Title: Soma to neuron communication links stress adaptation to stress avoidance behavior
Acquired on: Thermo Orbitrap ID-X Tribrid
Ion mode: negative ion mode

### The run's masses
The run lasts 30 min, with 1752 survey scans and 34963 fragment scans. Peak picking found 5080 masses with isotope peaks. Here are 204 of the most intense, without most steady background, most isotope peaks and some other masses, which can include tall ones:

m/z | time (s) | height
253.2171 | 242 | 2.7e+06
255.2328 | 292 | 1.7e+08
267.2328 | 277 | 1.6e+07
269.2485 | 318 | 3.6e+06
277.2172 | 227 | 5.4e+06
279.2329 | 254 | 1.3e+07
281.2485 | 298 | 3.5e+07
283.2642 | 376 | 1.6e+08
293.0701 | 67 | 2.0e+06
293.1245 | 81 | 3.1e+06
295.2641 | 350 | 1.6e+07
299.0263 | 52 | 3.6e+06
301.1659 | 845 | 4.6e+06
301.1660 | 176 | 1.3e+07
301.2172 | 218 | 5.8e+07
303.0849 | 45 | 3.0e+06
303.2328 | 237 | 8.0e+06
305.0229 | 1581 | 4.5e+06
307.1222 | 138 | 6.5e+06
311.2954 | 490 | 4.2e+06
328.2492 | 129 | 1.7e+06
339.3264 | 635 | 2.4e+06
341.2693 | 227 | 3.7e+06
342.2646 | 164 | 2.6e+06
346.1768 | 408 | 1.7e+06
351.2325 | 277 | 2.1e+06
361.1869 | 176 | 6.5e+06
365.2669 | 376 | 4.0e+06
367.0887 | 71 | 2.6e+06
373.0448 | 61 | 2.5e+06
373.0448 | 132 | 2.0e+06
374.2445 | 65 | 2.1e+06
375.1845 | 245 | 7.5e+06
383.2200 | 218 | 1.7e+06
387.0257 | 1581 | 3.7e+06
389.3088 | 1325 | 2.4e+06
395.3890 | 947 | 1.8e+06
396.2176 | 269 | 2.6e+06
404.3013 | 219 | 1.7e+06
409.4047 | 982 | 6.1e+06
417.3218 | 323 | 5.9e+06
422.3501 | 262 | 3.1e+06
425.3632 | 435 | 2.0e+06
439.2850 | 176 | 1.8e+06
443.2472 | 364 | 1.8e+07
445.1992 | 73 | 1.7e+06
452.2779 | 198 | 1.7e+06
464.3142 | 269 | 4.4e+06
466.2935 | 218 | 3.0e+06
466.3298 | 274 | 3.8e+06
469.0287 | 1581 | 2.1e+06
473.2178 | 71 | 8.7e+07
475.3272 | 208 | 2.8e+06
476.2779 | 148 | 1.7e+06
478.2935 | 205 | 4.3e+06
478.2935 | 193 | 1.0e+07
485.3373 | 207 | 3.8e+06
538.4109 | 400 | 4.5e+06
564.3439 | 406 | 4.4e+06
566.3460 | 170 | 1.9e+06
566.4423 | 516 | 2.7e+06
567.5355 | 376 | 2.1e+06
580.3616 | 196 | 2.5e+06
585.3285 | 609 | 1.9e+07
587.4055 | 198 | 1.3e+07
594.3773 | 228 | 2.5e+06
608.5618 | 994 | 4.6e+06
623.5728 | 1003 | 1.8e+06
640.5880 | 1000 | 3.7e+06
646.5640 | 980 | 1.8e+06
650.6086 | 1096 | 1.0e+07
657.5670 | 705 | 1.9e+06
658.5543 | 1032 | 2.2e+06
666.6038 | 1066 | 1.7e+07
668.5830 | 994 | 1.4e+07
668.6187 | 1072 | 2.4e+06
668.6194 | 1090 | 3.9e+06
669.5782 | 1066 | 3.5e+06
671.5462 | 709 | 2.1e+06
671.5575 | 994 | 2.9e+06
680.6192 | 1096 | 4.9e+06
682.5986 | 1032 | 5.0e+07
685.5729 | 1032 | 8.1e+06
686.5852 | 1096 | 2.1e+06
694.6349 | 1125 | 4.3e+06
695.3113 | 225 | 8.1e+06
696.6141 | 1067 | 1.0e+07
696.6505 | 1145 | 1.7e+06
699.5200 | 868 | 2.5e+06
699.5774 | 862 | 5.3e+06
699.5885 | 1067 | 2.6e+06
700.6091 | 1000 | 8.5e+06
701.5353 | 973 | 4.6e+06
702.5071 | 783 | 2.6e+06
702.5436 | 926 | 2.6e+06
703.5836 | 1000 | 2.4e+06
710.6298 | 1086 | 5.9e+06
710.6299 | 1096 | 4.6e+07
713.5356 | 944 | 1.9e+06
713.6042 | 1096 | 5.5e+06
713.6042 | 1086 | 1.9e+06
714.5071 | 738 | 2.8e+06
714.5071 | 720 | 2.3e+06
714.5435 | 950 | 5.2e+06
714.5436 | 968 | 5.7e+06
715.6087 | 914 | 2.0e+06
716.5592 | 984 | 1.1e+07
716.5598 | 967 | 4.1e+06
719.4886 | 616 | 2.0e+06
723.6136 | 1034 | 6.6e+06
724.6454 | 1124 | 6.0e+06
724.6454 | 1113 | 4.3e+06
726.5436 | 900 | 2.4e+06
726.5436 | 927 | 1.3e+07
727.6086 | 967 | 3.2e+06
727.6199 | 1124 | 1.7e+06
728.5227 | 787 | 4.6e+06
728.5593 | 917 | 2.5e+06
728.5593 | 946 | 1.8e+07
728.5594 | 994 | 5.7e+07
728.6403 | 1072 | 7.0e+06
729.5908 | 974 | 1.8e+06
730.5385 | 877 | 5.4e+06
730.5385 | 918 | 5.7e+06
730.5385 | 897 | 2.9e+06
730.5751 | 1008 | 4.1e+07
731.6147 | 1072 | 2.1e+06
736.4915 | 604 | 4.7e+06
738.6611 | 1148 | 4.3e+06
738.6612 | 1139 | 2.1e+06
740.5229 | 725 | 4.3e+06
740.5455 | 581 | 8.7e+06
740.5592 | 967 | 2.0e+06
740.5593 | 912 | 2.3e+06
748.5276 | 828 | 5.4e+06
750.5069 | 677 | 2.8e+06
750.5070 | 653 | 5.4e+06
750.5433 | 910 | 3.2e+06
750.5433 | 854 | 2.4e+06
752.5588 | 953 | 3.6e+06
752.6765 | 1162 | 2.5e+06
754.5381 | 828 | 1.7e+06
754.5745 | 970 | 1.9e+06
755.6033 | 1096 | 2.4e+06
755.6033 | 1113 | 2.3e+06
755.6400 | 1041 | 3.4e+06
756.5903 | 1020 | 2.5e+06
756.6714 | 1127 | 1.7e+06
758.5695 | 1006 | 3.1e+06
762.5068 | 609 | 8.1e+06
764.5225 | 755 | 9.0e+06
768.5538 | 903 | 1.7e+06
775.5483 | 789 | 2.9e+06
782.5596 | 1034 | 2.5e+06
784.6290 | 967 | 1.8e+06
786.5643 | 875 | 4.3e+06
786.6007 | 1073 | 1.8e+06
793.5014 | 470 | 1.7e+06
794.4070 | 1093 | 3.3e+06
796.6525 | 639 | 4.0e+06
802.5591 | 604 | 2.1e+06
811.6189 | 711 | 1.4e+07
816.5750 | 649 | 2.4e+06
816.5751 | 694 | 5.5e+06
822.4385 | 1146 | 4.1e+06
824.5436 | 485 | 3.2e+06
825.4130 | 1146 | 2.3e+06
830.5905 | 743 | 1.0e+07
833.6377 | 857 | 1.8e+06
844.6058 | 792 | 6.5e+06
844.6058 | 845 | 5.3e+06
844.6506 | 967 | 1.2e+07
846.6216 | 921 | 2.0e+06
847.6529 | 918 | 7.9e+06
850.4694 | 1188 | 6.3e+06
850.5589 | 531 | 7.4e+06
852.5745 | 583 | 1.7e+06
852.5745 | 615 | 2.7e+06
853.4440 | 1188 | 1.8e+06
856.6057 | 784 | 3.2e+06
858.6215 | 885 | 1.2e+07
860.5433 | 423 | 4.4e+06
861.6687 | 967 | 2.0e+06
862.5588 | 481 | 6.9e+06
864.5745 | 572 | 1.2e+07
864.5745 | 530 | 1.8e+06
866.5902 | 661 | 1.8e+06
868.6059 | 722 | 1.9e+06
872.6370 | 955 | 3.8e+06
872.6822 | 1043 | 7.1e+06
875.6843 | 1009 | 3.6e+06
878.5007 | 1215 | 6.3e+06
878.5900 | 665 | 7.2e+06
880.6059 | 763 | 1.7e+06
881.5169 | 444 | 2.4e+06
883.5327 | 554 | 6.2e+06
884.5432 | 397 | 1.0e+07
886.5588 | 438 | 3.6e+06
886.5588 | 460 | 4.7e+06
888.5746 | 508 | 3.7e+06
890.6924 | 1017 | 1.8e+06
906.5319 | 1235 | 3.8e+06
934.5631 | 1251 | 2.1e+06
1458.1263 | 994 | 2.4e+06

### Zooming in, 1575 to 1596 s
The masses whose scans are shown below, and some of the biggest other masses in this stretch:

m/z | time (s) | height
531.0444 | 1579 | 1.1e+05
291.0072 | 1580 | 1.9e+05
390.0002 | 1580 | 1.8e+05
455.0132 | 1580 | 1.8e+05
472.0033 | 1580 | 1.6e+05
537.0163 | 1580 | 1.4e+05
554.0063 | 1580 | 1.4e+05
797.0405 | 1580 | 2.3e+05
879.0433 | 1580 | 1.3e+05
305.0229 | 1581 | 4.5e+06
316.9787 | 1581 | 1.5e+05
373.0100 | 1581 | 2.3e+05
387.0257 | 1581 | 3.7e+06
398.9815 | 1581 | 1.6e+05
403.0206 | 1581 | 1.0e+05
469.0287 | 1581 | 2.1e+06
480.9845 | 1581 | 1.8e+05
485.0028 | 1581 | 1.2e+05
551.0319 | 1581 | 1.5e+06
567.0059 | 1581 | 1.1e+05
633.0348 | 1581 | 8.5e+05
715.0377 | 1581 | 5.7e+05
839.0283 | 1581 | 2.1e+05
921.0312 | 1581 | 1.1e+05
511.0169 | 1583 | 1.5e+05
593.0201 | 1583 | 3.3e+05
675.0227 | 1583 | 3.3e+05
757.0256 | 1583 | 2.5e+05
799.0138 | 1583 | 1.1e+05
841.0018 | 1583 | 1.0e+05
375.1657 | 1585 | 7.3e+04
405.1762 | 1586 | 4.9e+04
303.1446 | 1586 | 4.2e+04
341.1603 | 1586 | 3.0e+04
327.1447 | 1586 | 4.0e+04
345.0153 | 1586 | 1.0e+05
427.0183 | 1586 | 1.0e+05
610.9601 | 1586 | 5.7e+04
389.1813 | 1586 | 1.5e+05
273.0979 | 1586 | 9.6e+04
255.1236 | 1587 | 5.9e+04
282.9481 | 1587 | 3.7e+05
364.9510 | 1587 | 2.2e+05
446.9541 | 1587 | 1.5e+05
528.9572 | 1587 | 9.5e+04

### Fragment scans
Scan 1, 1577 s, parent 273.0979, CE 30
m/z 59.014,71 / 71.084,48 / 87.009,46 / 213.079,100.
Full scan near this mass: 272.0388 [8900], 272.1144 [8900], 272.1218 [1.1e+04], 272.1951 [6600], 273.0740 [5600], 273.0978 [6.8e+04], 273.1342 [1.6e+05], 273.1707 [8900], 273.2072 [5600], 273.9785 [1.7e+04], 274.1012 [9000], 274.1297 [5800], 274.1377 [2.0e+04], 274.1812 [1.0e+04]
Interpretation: Best ion formula, uncertain: C12H17O7-. The spectrum may be mixed.

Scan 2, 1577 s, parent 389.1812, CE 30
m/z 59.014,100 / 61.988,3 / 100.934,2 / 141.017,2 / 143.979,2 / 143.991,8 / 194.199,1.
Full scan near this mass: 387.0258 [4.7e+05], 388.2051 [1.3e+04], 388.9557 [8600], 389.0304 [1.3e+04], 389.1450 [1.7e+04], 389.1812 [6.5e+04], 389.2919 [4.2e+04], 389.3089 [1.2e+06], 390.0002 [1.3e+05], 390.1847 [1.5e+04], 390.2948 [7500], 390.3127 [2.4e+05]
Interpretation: Best ion formula, uncertain: C18H29O9-. A better scan would help confirm this. (p = 0.81) The spectrum may be mixed.
Annotated peaks: 59.014 = C2H3O2-

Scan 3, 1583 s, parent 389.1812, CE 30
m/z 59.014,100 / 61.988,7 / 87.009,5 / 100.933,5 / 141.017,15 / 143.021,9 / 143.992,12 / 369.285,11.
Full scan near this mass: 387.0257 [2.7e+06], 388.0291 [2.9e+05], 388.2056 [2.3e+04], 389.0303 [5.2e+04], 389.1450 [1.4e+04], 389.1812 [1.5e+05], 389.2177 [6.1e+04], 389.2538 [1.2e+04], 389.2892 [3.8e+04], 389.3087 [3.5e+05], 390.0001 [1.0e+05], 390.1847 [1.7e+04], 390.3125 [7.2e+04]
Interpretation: Best ion formula, uncertain: C18H29O9-. A better scan would help confirm this. (p = 0.87) The spectrum may be mixed.
Annotated peaks: 87.009 = C3H3O3-; 59.014 = C2H3O2-

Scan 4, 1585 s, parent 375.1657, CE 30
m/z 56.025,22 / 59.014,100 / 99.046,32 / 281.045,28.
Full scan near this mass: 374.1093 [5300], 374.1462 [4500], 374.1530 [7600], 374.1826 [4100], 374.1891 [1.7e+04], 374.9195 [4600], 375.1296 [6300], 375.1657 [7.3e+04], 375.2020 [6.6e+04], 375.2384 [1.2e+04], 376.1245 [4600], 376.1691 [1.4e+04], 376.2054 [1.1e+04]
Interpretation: Best ion formula, uncertain: C17H27O9-. (p = 0.88) The spectrum may be mixed.
Annotated peaks: 99.046 = C5H7O2-; 59.014 = C2H3O2-

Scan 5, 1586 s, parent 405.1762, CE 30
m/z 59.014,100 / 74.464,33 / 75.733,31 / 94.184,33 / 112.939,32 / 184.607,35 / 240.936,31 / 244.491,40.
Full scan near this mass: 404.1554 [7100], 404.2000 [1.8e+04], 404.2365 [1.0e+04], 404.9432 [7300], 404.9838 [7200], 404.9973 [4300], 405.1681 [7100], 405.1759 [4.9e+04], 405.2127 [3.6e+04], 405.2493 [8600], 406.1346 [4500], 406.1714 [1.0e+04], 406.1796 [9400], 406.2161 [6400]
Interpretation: Ion formula C18H29O10-; adduct and structure open. Much of the strong signal is not assigned to this ion. The spectrum may be mixed.

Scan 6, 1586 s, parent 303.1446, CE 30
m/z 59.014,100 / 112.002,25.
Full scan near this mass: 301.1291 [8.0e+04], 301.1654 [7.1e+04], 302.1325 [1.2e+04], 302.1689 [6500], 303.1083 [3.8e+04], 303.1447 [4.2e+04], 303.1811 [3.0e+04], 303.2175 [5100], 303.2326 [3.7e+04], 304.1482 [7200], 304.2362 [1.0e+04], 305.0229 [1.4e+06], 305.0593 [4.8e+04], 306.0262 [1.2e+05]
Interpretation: Best ion formula, uncertain: C14H23O7-. A better scan would help confirm this. (p = 0.78) The spectrum may be mixed.
Annotated peaks: 59.014 = C2H3O2-

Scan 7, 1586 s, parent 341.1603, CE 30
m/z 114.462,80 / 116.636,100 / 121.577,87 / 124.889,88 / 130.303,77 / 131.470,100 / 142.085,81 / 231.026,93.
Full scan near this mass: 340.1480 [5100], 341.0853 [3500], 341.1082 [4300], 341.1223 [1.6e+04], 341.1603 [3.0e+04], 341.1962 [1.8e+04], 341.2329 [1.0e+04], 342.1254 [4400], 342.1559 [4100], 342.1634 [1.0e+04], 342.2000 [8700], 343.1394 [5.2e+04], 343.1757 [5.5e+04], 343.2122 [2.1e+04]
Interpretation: Best ion formula, uncertain: C17H25O7-. Another ion of the same compound would help confirm this. Much of the strong signal is not assigned to this ion. The spectrum may be mixed.

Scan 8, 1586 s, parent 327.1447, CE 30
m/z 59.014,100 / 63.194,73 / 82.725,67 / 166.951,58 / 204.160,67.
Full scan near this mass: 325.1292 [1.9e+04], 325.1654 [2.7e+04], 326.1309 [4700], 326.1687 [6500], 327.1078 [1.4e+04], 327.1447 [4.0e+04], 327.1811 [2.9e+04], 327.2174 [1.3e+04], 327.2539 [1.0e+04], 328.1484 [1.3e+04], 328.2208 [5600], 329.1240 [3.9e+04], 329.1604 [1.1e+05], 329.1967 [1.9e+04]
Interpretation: Best ion formula, uncertain: C16H23O7-. A better scan would help confirm this. Much of the strong signal is not assigned to this ion. The spectrum may be mixed.

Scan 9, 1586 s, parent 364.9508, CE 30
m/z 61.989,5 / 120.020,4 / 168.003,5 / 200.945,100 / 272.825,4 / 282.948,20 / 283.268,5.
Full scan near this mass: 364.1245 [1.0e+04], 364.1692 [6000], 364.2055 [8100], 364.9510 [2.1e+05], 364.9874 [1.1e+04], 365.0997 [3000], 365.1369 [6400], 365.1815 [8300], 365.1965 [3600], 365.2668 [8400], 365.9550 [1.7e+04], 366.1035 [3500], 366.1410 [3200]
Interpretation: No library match. Formula candidates: C8H7N4O7P2S- 0.25.

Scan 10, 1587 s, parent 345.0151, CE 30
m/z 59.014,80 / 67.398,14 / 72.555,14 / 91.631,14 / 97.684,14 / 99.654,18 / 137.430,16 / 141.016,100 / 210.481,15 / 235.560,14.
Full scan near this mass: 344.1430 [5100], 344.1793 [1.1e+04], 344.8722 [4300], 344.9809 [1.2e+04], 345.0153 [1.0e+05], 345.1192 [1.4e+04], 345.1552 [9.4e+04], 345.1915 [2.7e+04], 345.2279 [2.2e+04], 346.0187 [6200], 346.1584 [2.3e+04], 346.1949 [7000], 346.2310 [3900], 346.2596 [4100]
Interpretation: Likely salt cluster ion: C8H13O9Na4-. (p = 0.91) The spectrum may be mixed.

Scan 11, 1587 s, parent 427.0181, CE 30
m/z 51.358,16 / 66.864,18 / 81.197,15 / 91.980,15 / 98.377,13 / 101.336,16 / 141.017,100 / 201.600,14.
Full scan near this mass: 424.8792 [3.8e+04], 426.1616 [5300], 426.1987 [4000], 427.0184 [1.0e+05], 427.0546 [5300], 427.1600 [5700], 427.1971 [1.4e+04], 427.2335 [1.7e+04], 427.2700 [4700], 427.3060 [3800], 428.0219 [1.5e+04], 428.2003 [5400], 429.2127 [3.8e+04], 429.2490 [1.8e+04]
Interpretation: Likely salt cluster ion: C10H16O11Na5-. A better scan would help confirm this. (p = 0.91)

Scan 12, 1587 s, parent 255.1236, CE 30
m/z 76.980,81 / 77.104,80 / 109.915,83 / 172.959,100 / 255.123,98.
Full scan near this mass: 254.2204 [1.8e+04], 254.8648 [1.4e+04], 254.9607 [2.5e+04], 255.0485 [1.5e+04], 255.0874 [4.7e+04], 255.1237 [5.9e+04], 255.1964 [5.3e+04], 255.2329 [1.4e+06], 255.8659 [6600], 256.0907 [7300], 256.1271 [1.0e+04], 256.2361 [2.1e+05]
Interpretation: Best ion formula, uncertain: C13H19O5-. A better scan would help confirm this. The spectrum may be mixed.

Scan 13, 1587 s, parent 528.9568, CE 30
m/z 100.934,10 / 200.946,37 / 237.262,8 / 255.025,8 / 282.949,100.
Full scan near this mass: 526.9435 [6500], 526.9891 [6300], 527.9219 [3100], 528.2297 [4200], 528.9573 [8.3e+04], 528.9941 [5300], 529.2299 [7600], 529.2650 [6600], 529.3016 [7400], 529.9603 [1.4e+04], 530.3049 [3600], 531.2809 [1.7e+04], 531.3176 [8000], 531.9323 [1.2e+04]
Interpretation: Likely inorganic or metal-containing ion. (p = 0.65)

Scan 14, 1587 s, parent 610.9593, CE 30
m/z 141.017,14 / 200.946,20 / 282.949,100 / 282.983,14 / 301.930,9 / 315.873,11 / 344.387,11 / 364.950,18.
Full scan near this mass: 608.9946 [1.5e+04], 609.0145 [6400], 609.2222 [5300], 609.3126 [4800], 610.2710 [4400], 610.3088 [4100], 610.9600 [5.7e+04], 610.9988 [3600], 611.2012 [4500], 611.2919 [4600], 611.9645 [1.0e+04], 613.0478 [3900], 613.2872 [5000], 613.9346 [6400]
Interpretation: Likely inorganic or metal-containing ion. (p = 0.80)

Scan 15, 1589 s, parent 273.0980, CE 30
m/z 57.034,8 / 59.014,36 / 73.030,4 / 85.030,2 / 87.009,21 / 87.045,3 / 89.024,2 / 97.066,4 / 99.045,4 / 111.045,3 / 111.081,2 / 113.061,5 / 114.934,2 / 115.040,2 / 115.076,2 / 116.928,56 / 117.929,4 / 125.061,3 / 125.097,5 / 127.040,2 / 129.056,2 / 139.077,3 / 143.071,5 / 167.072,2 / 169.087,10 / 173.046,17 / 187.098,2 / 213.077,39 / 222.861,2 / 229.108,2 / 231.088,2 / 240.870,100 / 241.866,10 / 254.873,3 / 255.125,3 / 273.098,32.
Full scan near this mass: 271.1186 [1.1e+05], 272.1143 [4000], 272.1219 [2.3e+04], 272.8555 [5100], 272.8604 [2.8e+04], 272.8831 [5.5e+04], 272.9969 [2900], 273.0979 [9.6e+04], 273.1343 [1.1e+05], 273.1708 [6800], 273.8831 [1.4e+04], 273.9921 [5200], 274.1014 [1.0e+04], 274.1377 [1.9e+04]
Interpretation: Best ion formula, uncertain: C12H17O7-. The spectrum may be mixed.

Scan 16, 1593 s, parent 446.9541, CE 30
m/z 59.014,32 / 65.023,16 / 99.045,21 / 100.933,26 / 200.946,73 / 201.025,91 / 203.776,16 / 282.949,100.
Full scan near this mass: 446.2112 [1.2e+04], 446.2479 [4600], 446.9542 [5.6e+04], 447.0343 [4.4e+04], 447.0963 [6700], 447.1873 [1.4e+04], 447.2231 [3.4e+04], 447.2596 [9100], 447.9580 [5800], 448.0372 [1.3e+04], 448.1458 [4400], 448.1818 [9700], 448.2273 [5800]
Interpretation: Likely inorganic or metal-containing ion. A better scan would help confirm this. (p = 0.78) The spectrum may be mixed.

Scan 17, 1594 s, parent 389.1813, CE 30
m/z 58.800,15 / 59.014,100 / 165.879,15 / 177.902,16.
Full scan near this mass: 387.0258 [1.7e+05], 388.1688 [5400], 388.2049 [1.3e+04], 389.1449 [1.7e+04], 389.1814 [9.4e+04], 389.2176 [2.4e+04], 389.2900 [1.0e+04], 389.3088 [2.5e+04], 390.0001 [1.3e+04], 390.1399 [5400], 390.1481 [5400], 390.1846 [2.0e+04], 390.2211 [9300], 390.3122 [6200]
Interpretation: Best ion formula, uncertain: C18H29O9-. (p = 0.85).
Annotated peaks: 59.014 = C2H3O2-

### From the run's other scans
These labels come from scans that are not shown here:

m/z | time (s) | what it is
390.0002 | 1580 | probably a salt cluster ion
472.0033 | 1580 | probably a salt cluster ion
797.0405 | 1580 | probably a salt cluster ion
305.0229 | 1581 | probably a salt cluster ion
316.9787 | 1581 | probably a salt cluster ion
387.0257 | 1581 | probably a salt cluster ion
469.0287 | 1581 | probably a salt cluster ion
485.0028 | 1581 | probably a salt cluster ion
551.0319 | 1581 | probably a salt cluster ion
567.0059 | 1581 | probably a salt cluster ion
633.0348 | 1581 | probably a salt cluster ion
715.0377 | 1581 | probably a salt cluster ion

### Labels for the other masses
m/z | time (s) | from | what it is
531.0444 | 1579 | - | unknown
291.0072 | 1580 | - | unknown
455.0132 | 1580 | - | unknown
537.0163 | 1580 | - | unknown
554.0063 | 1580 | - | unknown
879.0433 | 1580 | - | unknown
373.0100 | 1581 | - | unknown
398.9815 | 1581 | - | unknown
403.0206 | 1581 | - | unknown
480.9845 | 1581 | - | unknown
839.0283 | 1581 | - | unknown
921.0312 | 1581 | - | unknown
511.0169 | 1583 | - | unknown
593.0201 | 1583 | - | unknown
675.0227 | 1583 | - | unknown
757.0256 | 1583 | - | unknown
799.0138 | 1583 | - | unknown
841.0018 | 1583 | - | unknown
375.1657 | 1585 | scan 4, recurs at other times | tentatively C17H27O9- (the spectrum may be mixed) (perhaps background, or a peak's tail)
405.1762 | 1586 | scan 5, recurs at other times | probably C18H29O10- (the spectrum may be mixed) (perhaps background, or a peak's tail)
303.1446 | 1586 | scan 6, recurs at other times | tentatively C14H23O7- (the spectrum may be mixed) (perhaps background, or a peak's tail)
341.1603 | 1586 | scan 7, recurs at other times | tentatively C17H25O7- (the spectrum may be mixed) (perhaps background, or a peak's tail)
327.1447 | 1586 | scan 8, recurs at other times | tentatively C16H23O7- (the spectrum may be mixed) (perhaps background, or a peak's tail)
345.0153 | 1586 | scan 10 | probably a salt cluster ion
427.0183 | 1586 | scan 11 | probably a salt cluster ion
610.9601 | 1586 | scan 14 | probably an inorganic or metal-containing ion
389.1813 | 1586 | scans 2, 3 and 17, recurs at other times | tentatively C18H29O9- (the spectrum may be mixed) (perhaps background, or a peak's tail)
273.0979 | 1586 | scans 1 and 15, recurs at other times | tentatively C12H17O7- (the spectrum may be mixed) (perhaps background, or a peak's tail)
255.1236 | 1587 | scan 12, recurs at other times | tentatively C13H19O5- (the spectrum may be mixed) (perhaps background, or a peak's tail)
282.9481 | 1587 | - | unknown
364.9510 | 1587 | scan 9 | unknown
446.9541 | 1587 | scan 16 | probably an inorganic or metal-containing ion
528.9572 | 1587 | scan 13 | probably an inorganic or metal-containing ion